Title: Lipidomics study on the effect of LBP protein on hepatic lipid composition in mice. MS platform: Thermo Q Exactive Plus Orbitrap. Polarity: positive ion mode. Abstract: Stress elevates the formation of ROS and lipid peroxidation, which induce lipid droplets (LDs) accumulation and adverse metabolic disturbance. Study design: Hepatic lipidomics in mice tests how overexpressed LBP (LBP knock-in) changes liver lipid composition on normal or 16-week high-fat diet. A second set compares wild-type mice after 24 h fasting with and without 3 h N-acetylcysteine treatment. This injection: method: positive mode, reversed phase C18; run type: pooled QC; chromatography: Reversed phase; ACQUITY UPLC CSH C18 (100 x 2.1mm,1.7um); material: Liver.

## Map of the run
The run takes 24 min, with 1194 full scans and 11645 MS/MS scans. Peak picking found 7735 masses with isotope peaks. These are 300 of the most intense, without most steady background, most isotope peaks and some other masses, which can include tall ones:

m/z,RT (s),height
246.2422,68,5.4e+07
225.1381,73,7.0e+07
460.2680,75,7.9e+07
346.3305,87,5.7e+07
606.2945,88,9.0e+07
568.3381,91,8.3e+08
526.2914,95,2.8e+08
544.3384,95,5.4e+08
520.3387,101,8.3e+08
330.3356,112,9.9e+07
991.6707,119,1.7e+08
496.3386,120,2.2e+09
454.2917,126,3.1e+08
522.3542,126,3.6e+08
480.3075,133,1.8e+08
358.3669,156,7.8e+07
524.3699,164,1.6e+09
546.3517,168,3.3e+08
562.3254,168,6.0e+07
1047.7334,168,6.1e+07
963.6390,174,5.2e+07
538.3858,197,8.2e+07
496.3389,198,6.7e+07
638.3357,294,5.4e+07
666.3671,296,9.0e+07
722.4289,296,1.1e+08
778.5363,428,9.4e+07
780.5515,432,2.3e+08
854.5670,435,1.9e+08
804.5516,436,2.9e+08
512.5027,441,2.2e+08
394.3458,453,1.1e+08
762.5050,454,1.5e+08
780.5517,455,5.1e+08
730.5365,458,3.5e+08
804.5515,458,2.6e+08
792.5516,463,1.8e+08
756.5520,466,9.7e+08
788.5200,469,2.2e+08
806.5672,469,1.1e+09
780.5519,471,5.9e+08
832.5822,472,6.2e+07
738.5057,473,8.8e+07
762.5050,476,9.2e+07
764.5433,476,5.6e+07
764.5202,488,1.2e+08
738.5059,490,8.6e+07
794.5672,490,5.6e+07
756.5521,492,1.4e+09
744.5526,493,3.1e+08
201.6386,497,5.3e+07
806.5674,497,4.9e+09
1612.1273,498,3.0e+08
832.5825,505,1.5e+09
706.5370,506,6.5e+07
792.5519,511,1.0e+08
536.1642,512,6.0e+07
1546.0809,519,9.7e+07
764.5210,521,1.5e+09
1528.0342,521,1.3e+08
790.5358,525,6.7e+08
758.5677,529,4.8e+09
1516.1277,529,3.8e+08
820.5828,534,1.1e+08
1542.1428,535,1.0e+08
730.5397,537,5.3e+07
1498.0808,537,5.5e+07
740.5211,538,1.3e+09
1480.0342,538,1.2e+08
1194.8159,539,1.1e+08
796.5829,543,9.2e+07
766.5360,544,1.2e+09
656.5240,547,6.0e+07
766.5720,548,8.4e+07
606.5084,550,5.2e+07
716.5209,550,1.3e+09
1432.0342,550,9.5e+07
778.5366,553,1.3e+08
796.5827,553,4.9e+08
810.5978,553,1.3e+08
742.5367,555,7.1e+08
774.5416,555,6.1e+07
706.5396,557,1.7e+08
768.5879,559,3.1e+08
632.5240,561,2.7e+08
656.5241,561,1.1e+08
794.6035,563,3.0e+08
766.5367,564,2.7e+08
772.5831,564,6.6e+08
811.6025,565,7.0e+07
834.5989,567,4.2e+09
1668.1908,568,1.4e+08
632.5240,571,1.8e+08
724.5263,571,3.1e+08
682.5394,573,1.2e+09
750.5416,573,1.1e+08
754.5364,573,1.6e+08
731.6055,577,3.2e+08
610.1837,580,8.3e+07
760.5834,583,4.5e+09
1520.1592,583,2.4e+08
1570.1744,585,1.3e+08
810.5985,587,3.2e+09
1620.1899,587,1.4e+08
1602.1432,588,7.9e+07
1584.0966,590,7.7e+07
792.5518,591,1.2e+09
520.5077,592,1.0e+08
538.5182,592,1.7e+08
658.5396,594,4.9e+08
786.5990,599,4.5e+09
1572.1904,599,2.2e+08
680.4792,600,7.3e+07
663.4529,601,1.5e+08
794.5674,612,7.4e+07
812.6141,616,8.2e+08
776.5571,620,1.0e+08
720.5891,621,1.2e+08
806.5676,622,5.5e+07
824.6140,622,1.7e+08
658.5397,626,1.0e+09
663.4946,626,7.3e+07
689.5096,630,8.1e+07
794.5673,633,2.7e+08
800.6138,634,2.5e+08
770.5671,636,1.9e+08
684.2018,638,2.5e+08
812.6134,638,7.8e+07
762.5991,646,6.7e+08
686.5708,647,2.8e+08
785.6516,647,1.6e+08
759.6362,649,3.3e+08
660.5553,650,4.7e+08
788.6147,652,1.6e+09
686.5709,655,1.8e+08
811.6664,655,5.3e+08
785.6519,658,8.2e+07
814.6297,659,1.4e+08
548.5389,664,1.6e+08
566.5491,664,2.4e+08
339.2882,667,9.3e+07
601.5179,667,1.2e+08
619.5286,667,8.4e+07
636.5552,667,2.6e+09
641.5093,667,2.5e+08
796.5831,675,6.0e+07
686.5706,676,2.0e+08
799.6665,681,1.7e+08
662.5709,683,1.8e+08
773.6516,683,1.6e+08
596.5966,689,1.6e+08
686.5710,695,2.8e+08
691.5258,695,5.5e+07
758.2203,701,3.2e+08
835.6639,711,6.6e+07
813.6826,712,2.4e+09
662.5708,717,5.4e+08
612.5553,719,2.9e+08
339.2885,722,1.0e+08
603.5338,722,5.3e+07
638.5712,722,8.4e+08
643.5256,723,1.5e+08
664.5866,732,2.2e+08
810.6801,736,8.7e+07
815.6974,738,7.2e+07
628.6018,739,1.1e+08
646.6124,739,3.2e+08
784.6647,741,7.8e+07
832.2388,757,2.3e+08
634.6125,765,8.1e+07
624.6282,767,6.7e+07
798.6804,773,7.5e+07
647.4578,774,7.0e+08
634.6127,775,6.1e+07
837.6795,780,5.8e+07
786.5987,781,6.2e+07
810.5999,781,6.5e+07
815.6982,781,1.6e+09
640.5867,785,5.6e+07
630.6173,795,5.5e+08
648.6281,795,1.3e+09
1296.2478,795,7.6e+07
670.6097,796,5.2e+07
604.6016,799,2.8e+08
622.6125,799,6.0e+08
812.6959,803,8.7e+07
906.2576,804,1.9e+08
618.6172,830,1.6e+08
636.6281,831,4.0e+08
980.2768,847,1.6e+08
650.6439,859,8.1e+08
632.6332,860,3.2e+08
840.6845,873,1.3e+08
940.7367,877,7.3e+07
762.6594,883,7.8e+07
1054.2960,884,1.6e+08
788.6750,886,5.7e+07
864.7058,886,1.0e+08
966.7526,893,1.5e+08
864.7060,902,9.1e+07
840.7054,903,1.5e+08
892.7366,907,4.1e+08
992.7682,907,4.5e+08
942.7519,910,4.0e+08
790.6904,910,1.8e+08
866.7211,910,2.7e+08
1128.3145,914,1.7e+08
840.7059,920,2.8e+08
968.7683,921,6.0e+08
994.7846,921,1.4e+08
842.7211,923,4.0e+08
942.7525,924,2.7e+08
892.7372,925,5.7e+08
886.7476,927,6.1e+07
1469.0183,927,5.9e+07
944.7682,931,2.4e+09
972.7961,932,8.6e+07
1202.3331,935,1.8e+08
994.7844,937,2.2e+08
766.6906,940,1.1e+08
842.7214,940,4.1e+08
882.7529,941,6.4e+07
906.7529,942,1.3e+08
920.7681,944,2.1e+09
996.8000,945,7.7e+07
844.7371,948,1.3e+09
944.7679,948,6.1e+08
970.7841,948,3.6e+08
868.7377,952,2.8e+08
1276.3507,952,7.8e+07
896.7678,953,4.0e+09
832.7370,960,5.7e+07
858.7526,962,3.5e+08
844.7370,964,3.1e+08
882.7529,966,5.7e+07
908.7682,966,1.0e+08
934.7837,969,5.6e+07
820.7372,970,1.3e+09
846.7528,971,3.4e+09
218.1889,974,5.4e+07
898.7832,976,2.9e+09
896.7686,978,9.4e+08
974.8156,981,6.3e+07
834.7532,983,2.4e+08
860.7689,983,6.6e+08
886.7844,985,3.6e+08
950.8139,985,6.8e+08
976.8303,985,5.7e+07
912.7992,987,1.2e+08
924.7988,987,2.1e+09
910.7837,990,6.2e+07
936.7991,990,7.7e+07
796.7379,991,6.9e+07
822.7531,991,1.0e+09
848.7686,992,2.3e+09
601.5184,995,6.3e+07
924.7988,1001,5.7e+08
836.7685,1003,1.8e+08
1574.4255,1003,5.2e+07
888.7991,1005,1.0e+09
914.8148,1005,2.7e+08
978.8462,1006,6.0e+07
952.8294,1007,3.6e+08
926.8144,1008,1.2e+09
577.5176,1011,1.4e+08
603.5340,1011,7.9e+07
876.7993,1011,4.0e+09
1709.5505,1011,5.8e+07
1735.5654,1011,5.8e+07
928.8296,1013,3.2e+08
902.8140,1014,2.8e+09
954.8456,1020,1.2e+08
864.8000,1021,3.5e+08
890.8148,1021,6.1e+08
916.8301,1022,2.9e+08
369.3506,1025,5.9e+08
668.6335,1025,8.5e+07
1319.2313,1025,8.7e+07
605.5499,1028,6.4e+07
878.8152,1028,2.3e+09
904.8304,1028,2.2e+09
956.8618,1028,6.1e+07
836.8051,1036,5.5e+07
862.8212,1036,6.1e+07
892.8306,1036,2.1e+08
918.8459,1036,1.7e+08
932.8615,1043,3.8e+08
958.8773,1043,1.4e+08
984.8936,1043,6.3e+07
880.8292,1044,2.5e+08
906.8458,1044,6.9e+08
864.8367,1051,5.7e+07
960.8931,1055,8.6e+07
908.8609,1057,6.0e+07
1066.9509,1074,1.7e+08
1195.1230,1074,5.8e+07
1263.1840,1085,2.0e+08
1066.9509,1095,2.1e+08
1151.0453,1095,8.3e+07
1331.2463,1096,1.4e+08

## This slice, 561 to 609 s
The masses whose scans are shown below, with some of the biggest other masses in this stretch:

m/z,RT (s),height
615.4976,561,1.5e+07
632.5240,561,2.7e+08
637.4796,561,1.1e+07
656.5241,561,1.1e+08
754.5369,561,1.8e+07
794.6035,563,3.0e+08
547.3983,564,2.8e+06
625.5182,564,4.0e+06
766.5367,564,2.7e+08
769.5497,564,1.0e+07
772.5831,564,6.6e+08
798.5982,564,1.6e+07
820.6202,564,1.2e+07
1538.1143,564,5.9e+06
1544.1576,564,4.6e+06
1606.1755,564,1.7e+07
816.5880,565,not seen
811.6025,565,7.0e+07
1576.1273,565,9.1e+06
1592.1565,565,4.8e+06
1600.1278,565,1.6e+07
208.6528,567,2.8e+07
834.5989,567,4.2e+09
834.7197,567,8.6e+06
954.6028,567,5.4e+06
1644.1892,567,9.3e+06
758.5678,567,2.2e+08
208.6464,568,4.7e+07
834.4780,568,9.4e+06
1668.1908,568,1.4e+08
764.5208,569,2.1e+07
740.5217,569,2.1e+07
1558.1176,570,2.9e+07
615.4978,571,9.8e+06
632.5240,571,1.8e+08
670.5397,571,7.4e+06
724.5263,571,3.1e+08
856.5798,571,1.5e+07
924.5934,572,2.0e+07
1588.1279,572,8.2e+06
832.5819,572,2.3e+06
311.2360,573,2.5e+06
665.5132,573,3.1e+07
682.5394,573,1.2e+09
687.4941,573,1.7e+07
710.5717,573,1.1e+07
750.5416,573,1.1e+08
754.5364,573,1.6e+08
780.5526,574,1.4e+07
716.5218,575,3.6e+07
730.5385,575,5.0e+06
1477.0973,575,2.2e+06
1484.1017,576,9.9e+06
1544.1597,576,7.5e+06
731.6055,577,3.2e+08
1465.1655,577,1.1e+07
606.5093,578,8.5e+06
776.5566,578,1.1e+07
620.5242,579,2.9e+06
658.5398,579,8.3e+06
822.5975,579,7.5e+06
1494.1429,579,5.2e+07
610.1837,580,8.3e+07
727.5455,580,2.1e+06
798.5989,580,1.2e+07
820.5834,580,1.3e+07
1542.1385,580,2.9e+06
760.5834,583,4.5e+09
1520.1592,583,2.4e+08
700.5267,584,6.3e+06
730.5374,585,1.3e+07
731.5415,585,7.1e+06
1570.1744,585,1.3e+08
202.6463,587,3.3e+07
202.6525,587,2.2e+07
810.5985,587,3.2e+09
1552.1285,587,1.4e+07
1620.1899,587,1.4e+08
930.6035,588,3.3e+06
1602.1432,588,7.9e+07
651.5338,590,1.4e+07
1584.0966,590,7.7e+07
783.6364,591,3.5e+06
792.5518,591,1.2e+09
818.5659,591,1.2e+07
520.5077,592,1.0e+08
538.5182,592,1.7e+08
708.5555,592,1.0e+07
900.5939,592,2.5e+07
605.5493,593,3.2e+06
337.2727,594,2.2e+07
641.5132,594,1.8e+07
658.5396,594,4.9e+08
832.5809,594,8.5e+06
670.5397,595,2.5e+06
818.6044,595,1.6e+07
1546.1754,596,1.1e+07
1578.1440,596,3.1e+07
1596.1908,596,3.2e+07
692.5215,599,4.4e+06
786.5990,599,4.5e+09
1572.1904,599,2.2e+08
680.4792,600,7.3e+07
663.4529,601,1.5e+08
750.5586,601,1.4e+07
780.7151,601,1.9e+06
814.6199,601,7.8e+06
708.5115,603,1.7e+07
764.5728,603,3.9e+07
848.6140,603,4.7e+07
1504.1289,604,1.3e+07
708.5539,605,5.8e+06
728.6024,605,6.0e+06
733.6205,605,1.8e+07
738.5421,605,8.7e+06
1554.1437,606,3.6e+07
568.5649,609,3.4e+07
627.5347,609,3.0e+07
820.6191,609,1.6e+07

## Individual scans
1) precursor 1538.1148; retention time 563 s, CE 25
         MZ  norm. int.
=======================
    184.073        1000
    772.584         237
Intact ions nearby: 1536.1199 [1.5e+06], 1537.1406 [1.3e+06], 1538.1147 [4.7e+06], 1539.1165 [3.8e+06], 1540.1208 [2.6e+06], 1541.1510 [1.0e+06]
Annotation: Lipid PC 34:2 (C42H80NO8P, [2M+Na]+); chains and positions are not fixed. This ion alone may not settle the call.

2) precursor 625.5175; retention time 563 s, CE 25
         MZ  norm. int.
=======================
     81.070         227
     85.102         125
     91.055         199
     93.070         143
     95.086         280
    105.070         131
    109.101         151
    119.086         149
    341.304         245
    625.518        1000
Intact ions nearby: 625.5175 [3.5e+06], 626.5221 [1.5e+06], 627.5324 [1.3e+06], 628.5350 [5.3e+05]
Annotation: Likely formula C41H70O5 ([M+H-H2O]+, ion C41H69O4+).
Fragment ions:
81.070 C6H9+
85.102 C6H13+
91.055 C7H7+
93.070 C7H9+
95.086 C7H11+
105.070 C8H9+
109.101 C8H13+
119.086 C9H11+
341.304 C21H41O3+
625.518 C41H69O4+ (precursor)

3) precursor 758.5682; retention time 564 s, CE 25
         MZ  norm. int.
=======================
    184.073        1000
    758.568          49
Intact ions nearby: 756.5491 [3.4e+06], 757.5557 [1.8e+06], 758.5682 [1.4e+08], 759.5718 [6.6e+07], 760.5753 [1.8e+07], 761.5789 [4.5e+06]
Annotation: Lipid PC 34:2 (C42H80NO8P, [M+H]+); chains and positions are not fixed.
Fragment ions:
184.073 C5H15NO4P+
758.568 C42H81NO8P+ (precursor)

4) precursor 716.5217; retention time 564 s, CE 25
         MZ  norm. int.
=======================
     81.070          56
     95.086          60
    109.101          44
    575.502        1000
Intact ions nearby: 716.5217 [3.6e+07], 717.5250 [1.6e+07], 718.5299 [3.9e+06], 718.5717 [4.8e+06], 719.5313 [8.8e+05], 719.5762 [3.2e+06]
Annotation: PE 34:2, C39H74NO8P, [M+H]+; phosphatidylethanolamine by its class-specific fragments.
Fragment ions:
81.070 C6H9+
95.086 C7H11+
109.101 C8H13+
575.502 C37H67O4+

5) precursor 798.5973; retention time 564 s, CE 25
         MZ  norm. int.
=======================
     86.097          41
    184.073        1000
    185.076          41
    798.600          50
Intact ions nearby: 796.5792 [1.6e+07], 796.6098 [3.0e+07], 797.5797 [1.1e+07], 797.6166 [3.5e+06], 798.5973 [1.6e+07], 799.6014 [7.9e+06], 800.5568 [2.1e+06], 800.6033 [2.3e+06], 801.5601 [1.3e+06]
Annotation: Composition C45H85NO8P+; not identified further. Class: Glycerophospholipids.
Fragment ions:
86.097 C5H12N+
184.073 C5H15NO4P+
798.600 C45H85NO8P+ (precursor)

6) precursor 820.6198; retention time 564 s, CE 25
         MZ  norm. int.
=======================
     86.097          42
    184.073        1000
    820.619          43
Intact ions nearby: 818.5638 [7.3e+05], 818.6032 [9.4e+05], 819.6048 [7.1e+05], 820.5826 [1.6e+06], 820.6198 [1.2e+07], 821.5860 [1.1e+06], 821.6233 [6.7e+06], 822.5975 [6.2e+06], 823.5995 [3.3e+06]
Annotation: Likely formula C48H86NO7P ([M+H]+, ion C48H87NO7P+). Class: Glycerophospholipids.
Fragment ions:
86.097 C5H12N+
184.073 C5H15NO4P+
820.619 C48H87NO7P+ (precursor)

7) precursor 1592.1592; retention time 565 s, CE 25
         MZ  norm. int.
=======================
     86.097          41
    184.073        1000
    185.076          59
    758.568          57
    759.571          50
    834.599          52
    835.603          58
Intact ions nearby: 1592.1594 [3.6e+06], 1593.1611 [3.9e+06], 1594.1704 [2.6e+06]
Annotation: Tentative composition C90H165N2O16P2+.
Fragment ions:
86.097 C5H12N+
184.073 C5H15NO4P+

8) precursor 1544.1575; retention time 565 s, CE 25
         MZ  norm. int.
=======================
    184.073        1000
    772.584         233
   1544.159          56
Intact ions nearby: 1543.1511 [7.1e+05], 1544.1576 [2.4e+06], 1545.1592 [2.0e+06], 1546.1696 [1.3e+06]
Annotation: Tentative composition C86H165N2O16P2+.
Fragment ions:
184.073 C5H15NO4P+
1544.159 C86H165N2O16P2+ (precursor)

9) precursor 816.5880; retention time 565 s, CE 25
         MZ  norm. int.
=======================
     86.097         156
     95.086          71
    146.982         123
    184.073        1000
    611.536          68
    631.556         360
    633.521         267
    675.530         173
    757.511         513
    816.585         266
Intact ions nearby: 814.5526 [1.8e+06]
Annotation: Tentative composition C46H84NNaO7P+. Class: Glycerophospholipids.
Fragment ions:
86.097 C5H12N+
95.086 C7H11+
146.982 C2H5NaO4P+
611.536 C39H72NaO3+
816.585 C46H84NNaO7P+ (precursor)

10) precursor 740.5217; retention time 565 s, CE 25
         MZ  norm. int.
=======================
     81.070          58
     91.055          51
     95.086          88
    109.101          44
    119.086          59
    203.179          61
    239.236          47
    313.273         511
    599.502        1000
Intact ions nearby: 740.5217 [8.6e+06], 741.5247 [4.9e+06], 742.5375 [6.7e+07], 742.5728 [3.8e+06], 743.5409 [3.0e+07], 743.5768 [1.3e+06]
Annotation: Lipid: PE 36:4 (C41H74NO8P, [M+H]+). Sum composition; the individual chains are not resolved.
Fragment ions:
81.070 C6H9+
91.055 C7H7+
95.086 C7H11+
109.101 C8H13+
119.086 C9H11+
203.179 C15H23+
239.236 C16H31O+
599.502 C39H67O4+

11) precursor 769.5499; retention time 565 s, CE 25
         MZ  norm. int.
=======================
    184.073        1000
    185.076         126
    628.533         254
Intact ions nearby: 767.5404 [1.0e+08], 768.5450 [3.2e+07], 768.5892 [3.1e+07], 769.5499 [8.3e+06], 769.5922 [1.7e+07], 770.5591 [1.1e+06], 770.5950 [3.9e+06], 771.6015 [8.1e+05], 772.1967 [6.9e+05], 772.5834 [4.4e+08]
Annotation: Tentative composition C42H78N2O8P+. Class: Glycerophospholipids. The spectrum may be mixed.
Fragment ions:
184.073 C5H15NO4P+
628.533 C40H70NO4+

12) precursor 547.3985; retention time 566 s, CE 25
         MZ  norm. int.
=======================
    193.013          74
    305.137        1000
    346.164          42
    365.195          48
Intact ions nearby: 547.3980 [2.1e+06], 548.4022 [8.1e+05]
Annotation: Composition C33H55O6+; not identified further.

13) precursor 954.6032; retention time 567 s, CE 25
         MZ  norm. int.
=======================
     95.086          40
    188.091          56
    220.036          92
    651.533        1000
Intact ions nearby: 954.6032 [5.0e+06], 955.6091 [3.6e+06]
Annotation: Composition C51H89NO13P+; not identified further. Class: Glycerophospholipids.
Fragment ions:
95.086 C7H11+
188.091 C8H14NO4+
220.036 C7H11NO5P+

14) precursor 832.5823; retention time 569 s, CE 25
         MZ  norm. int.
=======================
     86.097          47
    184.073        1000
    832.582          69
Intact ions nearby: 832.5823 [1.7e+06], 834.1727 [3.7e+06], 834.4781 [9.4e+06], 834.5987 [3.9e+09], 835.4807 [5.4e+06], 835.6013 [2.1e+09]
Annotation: Composition C46H84NNaO8P+; not identified further. Class: Glycerophospholipids. This ion alone may not settle the call.
Fragment ions:
86.097 C5H12N+
832.582 C46H84NNaO8P+ (precursor)

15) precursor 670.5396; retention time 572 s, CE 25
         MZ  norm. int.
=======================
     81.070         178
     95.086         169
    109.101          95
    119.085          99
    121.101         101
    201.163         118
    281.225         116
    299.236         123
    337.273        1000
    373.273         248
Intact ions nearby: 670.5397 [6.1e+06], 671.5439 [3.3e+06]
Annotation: diacylglycerol; DG 18:2_21:5; C42H68O5; [M+NH4]+.
Fragment ions:
81.070 C6H9+
95.086 C7H11+
109.101 C8H13+
119.085 C9H11+
121.101 C9H13+
201.163 C15H21+
299.236 C21H31O+
373.273 C24H37O3+

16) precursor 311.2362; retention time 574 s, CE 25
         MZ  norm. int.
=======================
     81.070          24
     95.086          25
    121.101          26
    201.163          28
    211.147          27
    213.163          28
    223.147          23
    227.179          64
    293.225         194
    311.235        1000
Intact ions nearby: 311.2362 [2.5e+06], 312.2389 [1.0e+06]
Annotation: Low-mass fragments fit 121.101 C9H13+, 95.086 C7H11+, 81.070 C6H9+. Formula: undetermined. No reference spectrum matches.

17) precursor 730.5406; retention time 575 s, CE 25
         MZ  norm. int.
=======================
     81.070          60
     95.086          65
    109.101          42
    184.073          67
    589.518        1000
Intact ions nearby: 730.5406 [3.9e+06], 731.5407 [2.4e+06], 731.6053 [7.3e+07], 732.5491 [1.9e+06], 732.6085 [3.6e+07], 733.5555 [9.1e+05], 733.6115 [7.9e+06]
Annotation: Composition C40H77NO8P+; not identified further. Class: Glycerophospholipids.
Fragment ions:
81.070 C6H9+
95.086 C7H11+
109.101 C8H13+
184.073 C5H15NO4P+
589.518 C38H69O4+

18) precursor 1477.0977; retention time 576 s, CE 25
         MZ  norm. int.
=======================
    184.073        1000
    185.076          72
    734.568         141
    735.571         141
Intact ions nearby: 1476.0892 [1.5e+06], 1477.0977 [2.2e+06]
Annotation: Tentative composition C80H156N3O16P2+.

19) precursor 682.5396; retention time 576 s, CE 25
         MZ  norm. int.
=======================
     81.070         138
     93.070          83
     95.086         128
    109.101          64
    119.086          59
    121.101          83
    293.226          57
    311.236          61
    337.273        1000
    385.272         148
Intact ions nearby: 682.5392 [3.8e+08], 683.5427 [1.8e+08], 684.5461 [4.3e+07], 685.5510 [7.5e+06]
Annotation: [M+NH4]+ of DG 18:2_22:6, C43H68O5 (rule-based lipid annotation).
Fragment ions:
81.070 C6H9+
93.070 C7H9+
95.086 C7H11+
109.101 C8H13+
119.086 C9H11+
121.101 C9H13+
293.226 C22H29+

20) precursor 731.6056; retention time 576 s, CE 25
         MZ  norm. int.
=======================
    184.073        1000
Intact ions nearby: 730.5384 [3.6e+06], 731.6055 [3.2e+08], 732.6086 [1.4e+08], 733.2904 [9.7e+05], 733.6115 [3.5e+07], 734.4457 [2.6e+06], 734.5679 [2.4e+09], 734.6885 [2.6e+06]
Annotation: Composition C41H84N2O6P+; not identified further. Class: Sphingolipids.
Fragment ions:
184.073 C5H15NO4P+

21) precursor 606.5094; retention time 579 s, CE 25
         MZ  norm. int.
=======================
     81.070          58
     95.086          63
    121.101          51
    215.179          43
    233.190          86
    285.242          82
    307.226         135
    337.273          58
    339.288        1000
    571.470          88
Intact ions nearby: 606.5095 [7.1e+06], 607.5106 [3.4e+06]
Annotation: Level 3: DG 16:3_18:1 | C37H64O5 | [M+NH4]+.
Fragment ions:
81.070 C6H9+
95.086 C7H11+
121.101 C9H13+
215.179 C16H23+
233.190 C16H25O+
285.242 C17H33O3+
337.273 C21H37O3+

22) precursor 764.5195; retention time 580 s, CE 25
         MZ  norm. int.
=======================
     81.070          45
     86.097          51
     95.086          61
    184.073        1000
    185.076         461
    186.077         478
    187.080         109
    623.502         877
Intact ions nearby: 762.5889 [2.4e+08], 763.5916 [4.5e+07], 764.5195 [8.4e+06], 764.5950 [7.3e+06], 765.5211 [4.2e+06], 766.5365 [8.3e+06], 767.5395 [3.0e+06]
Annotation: Composition C43H75NO8P+; not identified further.
Fragment ions:
81.070 C6H9+
86.097 C5H12N+
95.086 C7H11+
184.073 C5H15NO4P+
186.077 C8H12NO4+

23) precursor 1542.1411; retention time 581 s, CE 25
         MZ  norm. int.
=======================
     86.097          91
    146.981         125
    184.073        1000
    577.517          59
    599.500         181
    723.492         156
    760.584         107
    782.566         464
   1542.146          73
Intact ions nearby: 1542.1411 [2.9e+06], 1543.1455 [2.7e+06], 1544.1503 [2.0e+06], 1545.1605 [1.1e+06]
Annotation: Likely the lipid PC 34:1 (C42H82NO8P, [2M+Na]+). This ion alone may not settle the call.
Fragment ions:
86.097 C5H12N+
146.981 C2H5NaO4P+
1542.146 C84H164N2NaO16P2+ (precursor)

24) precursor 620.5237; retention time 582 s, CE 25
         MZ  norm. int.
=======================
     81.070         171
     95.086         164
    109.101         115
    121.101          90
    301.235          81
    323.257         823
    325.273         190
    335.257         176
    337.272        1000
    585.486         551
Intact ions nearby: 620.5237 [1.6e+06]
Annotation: The fragments point to diacylglycerol: DG 17:2_18:2, C38H66O5, [M+NH4]+. Chain lengths come from the fragments; sn-positions and double-bond positions are open.
Fragment ions:
81.070 C6H9+
95.086 C7H11+
109.101 C8H13+
121.101 C9H13+
325.273 C20H37O3+
335.257 C21H35O3+
585.486 C38H65O4+ (loss of H2O + NH3)

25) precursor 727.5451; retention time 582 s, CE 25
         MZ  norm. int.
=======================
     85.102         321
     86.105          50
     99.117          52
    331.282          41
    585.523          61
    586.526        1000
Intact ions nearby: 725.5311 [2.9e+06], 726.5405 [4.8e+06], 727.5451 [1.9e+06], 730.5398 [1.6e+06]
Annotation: Tentative composition C41H77NO7P+. What was isolated is the M+1 isotope of that ion.

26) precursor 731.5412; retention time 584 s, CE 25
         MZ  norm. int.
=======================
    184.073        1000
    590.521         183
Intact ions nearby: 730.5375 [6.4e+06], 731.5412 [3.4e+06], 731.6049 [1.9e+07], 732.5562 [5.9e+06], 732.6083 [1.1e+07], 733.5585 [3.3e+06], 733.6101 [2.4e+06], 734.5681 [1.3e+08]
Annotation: Composition C40H77NO8P+; not identified further. Class: Glycerophospholipids. What was isolated is the M+1 isotope of that ion. The spectrum may be mixed.

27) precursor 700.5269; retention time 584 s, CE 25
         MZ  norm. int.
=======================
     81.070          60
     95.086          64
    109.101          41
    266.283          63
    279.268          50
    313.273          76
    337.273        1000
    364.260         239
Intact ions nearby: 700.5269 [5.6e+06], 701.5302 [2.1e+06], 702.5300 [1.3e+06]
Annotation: PE O-34:3, C39H74NO7P, [M+H]+ (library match).
Fragment ions:
95.086 C7H11+
109.101 C8H13+
364.260 C22H36O4+•

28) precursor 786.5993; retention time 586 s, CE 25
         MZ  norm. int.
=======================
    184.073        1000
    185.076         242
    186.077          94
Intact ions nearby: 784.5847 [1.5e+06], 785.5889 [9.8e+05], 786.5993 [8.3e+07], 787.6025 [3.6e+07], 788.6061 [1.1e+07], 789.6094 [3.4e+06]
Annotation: [M+H]+ of PC 36:2, C44H84NO8P (rule-based lipid annotation).
Fragment ions:
184.073 C5H15NO4P+

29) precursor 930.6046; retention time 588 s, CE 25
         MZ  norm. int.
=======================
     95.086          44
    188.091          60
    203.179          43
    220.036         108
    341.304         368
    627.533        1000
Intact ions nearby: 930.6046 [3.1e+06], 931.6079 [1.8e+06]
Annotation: Likely formula C49H88NO13P ([M+H]+, ion C49H89NO13P+). Class: Glycerophospholipids.
Fragment ions:
95.086 C7H11+
188.091 C8H14NO4+
203.179 C15H23+
220.036 C7H11NO5P+
627.533 C41H71O4+
Possible structures for C49H88NO13P [M+H]+ (probability):
CCCCCC=CCC=CCC=CCC=CCCCC(=O)OC(COC(=O)CCCCCCCCCCCCCCCCC)COP(=O)(O)OCCNCC1(O)OCC(O)C(O)C1O (0.48)
something else (0.52)

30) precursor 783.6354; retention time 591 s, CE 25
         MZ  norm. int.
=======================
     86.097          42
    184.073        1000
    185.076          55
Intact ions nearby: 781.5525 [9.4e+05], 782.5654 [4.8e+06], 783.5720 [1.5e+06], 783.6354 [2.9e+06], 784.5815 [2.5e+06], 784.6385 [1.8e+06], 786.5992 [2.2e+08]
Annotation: Likely formula C45H87N2O6P ([M+H]+, ion C45H88N2O6P+). Class: Sphingolipids.
Fragment ions:
86.097 C5H12N+
184.073 C5H15NO4P+

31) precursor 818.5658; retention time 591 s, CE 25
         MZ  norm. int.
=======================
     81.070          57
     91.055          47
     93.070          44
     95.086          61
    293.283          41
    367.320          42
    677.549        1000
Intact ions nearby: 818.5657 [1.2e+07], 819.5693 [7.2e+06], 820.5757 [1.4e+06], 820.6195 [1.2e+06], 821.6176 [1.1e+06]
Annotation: PE 42:7, C47H80NO8P, [M+H]+; phosphatidylethanolamine by its class-specific fragments.
Fragment ions:
81.070 C6H9+
91.055 C7H7+
93.070 C7H9+
95.086 C7H11+
293.283 C20H37O+
367.320 C23H43O3+

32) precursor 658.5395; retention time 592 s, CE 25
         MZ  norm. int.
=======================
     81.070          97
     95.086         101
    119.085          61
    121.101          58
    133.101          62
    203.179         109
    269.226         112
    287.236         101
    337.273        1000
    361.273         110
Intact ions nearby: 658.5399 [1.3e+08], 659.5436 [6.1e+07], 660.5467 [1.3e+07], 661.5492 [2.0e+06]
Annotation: Level 3: DG 18:2_20:4 | C41H68O5 | [M+NH4]+.
Fragment ions:
81.070 C6H9+
95.086 C7H11+
119.085 C9H11+
121.101 C9H13+
133.101 C10H13+
203.179 C15H23+

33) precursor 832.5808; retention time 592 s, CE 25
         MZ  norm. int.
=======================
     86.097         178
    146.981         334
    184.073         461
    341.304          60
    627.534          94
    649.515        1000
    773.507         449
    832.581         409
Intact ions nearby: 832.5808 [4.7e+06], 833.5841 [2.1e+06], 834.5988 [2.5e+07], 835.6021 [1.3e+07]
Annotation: Likely formula C46H84NO8P ([M+Na]+, ion C46H84NNaO8P+).
Fragment ions:
86.097 C5H12N+
146.981 C2H5NaO4P+
773.507 C43H75NaO8P+ (loss of C3H9N)
832.581 C46H84NNaO8P+ (precursor)

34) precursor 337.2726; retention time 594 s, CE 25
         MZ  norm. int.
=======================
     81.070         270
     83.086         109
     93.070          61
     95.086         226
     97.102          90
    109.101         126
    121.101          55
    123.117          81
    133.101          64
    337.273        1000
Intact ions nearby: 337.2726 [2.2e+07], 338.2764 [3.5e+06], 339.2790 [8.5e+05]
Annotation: Likely formula C21H38O4 ([M+H-H2O]+, ion C21H37O3+).
Fragment ions:
81.070 C6H9+
83.086 C6H11+
93.070 C7H9+
95.086 C7H11+
97.102 C7H13+
109.101 C8H13+
121.101 C9H13+
123.117 C9H15+
133.101 C10H13+
337.273 C21H37O3+ (precursor)

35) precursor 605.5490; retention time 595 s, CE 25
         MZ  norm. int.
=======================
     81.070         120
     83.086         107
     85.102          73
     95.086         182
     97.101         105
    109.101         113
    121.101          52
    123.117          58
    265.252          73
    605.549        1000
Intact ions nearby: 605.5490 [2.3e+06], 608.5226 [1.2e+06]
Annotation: Likely formula C39H74O5 ([M+H-H2O]+, ion C39H73O4+). Class: Glycerolipids.
Fragment ions:
81.070 C6H9+
83.086 C6H11+
85.102 C6H13+
95.086 C7H11+
97.101 C7H13+
109.101 C8H13+
121.101 C9H13+
123.117 C9H15+
265.252 C18H33O+
605.549 C39H73O4+ (precursor)

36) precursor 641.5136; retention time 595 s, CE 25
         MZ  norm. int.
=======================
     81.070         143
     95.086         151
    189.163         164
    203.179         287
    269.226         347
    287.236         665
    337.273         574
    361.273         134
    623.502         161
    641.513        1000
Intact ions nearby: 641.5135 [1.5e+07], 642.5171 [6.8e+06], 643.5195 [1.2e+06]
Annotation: Elutes with scan 32, and together they fit one molecule, C41H68O5, as [M+NH4]+ there and [M+H]+ here. The ion is then C41H69O5+.
Fragment ions:
81.070 C6H9+
95.086 C7H11+
189.163 C14H21+
203.179 C15H23+
269.226 C20H29+
287.236 C20H31O+
361.273 C23H37O3+
623.502 C41H67O4+ (loss of H2O)
641.513 C41H69O5+ (precursor)

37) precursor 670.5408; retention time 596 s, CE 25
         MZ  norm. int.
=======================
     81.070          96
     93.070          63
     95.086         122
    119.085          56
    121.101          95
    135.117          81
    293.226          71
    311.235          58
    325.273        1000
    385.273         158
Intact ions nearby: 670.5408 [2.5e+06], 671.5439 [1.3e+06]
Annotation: Level 3: DG 17:1_22:6 | C42H68O5 | [M+NH4]+.
Fragment ions:
81.070 C6H9+
93.070 C7H9+
95.086 C7H11+
119.085 C9H11+
121.101 C9H13+
135.117 C10H15+
293.226 C22H29+
325.273 C20H37O3+
385.273 C25H37O3+

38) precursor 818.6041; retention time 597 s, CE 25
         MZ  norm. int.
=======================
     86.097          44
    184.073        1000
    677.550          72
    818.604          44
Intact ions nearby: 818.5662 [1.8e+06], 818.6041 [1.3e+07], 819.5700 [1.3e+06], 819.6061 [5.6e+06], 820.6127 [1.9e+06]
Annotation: ether phosphatidylcholine; PC O-40:7; C48H84NO7P; [M+H]+.
Fragment ions:
86.097 C5H12N+
184.073 C5H15NO4P+
818.604 C48H85NO7P+ (precursor)

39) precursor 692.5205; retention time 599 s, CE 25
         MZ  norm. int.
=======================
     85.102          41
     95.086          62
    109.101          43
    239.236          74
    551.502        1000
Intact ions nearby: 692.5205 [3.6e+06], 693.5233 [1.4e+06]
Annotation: Lipid: PE 32:0 (C37H74NO8P, [M+H]+).
Fragment ions:
85.102 C6H13+
95.086 C7H11+
109.101 C8H13+
551.502 C35H67O4+

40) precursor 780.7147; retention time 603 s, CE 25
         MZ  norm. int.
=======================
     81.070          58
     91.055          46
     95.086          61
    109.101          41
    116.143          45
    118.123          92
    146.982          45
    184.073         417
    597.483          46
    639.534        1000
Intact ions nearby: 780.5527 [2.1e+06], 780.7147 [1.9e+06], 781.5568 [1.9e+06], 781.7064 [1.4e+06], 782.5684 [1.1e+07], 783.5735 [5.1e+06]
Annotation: Low-mass fragments fit 118.123 C6H16NO+, 95.086 C7H11+, 81.070 C6H9+. Formula: undetermined. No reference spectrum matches. The spectrum may be mixed.

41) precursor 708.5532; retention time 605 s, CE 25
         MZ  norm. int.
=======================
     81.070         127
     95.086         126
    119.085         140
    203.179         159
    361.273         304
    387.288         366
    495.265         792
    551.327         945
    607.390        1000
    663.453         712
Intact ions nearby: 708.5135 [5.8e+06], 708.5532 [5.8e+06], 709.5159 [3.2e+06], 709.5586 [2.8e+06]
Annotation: Tentative composition C45H74NO5+. Some main peaks are unassigned, so the spectrum may be mixed.

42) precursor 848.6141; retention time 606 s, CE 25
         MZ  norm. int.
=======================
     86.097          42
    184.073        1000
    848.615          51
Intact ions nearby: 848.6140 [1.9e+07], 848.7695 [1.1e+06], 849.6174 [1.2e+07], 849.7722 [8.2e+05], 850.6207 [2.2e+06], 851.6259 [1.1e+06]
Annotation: Likely formula C49H86NO8P ([M+H]+, ion C49H87NO8P+). Class: Glycerophospholipids.
Fragment ions:
86.097 C5H12N+
184.073 C5H15NO4P+
848.615 C49H87NO8P+ (precursor)

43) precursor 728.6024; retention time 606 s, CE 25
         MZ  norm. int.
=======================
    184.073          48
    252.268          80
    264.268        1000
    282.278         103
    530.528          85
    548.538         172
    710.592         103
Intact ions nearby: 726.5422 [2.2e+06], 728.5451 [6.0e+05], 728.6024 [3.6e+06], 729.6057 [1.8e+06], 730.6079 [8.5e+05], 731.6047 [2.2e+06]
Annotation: [M+H]+ of HexCer 18:1;O2/18:0, C42H81NO8 (rule-based lipid annotation).
Fragment ions:
530.528 C36H68NO+
710.592 C42H80NO7+ (loss of H2O)

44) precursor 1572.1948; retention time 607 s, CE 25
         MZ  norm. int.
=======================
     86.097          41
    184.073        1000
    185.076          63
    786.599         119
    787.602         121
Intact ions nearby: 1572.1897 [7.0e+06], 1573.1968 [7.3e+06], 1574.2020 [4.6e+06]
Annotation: This mass peaks at the same time as that of scan 28, and together they fit one molecule, C44H84NO8P, as [M+H]+ there and [2M+H]+ here. A weak lead: PC 36:2, C44H84NO8P, [2M+H]+. This ion alone may not settle the call.
Fragment ions:
86.097 C5H12N+
184.073 C5H15NO4P+

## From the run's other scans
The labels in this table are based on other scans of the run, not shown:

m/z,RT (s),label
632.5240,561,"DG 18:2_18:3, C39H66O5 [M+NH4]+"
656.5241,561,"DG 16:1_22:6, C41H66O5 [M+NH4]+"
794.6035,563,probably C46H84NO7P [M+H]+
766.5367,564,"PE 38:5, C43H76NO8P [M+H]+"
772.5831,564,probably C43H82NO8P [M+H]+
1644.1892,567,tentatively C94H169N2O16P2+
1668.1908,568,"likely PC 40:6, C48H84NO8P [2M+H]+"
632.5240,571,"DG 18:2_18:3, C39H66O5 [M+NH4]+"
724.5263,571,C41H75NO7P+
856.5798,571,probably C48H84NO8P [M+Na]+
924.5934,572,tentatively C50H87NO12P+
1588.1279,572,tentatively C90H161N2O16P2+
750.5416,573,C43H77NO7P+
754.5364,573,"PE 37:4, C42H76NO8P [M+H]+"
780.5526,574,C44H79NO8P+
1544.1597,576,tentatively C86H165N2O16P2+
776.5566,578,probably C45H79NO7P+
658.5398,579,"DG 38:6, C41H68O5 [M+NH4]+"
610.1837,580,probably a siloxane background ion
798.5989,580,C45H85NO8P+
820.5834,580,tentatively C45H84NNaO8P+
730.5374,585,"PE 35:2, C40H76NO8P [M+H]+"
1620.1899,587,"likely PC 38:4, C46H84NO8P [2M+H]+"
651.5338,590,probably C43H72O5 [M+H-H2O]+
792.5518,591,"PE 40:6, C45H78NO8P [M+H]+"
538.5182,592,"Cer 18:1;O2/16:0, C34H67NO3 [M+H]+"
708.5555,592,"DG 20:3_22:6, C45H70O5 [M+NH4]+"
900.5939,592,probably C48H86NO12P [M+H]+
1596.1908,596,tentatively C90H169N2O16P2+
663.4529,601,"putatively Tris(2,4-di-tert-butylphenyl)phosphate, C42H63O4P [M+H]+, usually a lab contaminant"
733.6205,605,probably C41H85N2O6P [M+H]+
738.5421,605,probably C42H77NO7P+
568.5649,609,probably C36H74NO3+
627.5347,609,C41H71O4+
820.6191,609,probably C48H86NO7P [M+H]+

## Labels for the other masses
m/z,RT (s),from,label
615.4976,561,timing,probably [M+H]+ of the molecule that gives 632.5240 (DG 18:2_18:3)
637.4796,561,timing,probably [M+Na]+ of the molecule that gives 632.5240 (DG 18:2_18:3)
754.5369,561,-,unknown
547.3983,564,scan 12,probably C33H55O6+
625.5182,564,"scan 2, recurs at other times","probably C41H70O5 [M+H-H2O]+ (perhaps background, or a peak's tail)"
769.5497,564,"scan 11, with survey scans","probably an isotope peak of 766.5367, and not the ion that its scan alone suggests"
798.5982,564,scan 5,C45H85NO8P+
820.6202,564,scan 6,probably C48H86NO7P [M+H]+
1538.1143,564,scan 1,"likely PC 34:2, C42H80NO8P [2M+Na]+"
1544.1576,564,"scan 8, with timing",probably [2M+H]+ of the molecule that gives 772.5831 (C43H82NO8P)
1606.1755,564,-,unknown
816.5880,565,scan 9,"tentatively C46H84NNaO7P+ (not in the survey scan, so doubtful)"
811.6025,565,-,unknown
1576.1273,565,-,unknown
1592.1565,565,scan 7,tentatively C90H165N2O16P2+
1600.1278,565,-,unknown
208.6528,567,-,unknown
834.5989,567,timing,probably [M+H]+ of the molecule that gives 1668.1908 (likely PC 40:6)
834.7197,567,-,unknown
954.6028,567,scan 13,C51H89NO13P+
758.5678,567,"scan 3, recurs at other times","PC 34:2, C42H80NO8P [M+H]+ (perhaps background, or a peak's tail)"
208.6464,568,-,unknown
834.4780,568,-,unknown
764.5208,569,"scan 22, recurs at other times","C43H75NO8P+ (perhaps background, or a peak's tail)"
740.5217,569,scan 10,"PE 36:4, C41H74NO8P [M+H]+"
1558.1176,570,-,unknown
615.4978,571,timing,probably [M+H]+ of the molecule that gives 632.5240 (DG 18:2_18:3)
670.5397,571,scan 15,"DG 18:2_21:5, C42H68O5 [M+NH4]+"
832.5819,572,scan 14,probably C46H84NNaO8P+
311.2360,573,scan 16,unknown
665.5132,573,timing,probably [M+H]+ of the molecule that gives 682.5394 (DG 18:2_22:6)
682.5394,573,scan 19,"DG 18:2_22:6, C43H68O5 [M+NH4]+"
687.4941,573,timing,probably [M+Na]+ of the molecule that gives 682.5394 (DG 18:2_22:6)
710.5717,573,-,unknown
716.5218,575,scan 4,"PE 34:2, C39H74NO8P [M+H]+"
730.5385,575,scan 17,C40H77NO8P+
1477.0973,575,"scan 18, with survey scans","probably an isotope peak of 1476.0916, and not the ion that its scan alone suggests"
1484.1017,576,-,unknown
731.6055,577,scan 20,C41H84N2O6P+
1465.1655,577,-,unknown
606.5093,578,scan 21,"DG 16:3_18:1, C37H64O5 [M+NH4]+"
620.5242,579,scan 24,"DG 17:2_18:2, C38H66O5 [M+NH4]+"
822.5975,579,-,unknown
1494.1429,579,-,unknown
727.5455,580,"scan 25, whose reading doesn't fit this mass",unknown
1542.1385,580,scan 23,"likely PC 34:1, C42H82NO8P [2M+Na]+"
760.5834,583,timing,probably [M+H]+ of the molecule that gives 1542.1385 (likely PC 34:1)
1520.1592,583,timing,probably [2M+H]+ of the molecule that gives 1542.1385 (likely PC 34:1)
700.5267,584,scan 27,"putatively PE O-34:3, C39H74NO7P [M+H]+"
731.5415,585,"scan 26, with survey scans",probably an isotope peak of 730.5374
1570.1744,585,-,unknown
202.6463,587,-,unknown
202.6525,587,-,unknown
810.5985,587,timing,probably [M+H]+ of the molecule that gives 1620.1899 (likely PC 38:4)
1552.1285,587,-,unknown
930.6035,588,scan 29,probably C49H88NO13P [M+H]+
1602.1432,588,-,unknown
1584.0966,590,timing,probably [2M+H]+ of the molecule that gives 792.5518 (PE 40:6)
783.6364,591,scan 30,probably C45H87N2O6P [M+H]+
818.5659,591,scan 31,"PE 42:7, C47H80NO8P [M+H]+"
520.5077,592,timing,probably [M+H-H2O]+ of the molecule that gives 538.5182 (Cer 18:1;O2/16:0)
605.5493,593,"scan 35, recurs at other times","probably C39H74O5 [M+H-H2O]+ (perhaps background, or a peak's tail)"
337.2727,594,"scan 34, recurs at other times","probably C21H38O4 [M+H-H2O]+ (perhaps background, or a peak's tail)"
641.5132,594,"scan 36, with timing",probably [M+H]+ of the molecule that gives 658.5396 (DG 18:2_20:4)
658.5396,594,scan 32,"DG 18:2_20:4, C41H68O5 [M+NH4]+"
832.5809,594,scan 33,probably C46H84NO8P [M+Na]+
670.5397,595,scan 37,"DG 17:1_22:6, C42H68O5 [M+NH4]+"
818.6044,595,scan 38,"PC O-40:7, C48H84NO7P [M+H]+"
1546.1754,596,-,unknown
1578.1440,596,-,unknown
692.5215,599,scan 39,"PE 32:0, C37H74NO8P [M+H]+"
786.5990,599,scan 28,"PC 36:2, C44H84NO8P [M+H]+"
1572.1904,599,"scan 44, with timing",probably [2M+H]+ of the molecule that gives 786.5990 (PC 36:2)
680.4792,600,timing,"probably [M+NH4]+ of the molecule that gives 663.4529 (putatively Tris(2,4-di-tert-butylphenyl)phosphate), usually a lab contaminant"
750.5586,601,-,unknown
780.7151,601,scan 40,unknown
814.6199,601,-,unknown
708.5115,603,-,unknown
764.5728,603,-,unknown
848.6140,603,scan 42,probably C49H86NO8P [M+H]+
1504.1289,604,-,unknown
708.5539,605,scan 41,tentatively C45H74NO5+ (the spectrum may be mixed)
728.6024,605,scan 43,"HexCer 18:1;O2/18:0, C42H81NO8 [M+H]+"
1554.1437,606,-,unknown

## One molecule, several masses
- At 561 s, 3 masses probably come from one molecule, DG 18:2_18:3 (C39H66O5): 632.5240 [M+NH4]+, 615.4976 [M+H]+ and 637.4796 [M+Na]+.
- At 564 s, 2 masses probably come from one molecule, C43H82NO8P: 772.5831 [M+H]+ and 1544.1576 [2M+H]+.
- At 568 s, 2 masses probably come from one molecule, likely PC 40:6 (C48H84NO8P): 1668.1908 [2M+H]+ and 834.5989 [M+H]+.
- At 571 s, 2 masses probably come from one molecule, DG 18:2_18:3 (C39H66O5): 632.5240 [M+NH4]+ and 615.4978 [M+H]+.
- At 573 s, 3 masses probably come from one molecule, DG 18:2_22:6 (C43H68O5): 682.5394 [M+NH4]+, 665.5132 [M+H]+ and 687.4941 [M+Na]+.
- At 580 s, 3 masses probably come from one molecule, likely PC 34:1 (C42H82NO8P): 1542.1385 [2M+Na]+, 760.5834 [M+H]+ and 1520.1592 [2M+H]+.
- At 587 s, 2 masses probably come from one molecule, likely PC 38:4 (C46H84NO8P): 1620.1899 [2M+H]+ and 810.5985 [M+H]+.
- At 591 s, 2 masses probably come from one molecule, PE 40:6 (C45H78NO8P): 792.5518 [M+H]+ and 1584.0966 [2M+H]+.
- At 592 s, 2 masses probably come from one molecule, Cer 18:1;O2/16:0 (C34H67NO3): 538.5182 [M+H]+ and 520.5077 [M+H-H2O]+.
- At 594 s, 2 masses probably come from one molecule, DG 18:2_20:4 (C41H68O5): 658.5396 [M+NH4]+ and 641.5132 [M+H]+.
- At 599 s, 2 masses probably come from one molecule, PC 36:2 (C44H84NO8P): 786.5990 [M+H]+ and 1572.1904 [2M+H]+.
- At 601 s, 2 masses probably come from one molecule, putatively Tris(2,4-di-tert-butylphenyl)phosphate (C42H63O4P), usually a lab contaminant: 663.4529 [M+H]+ and 680.4792 [M+NH4]+.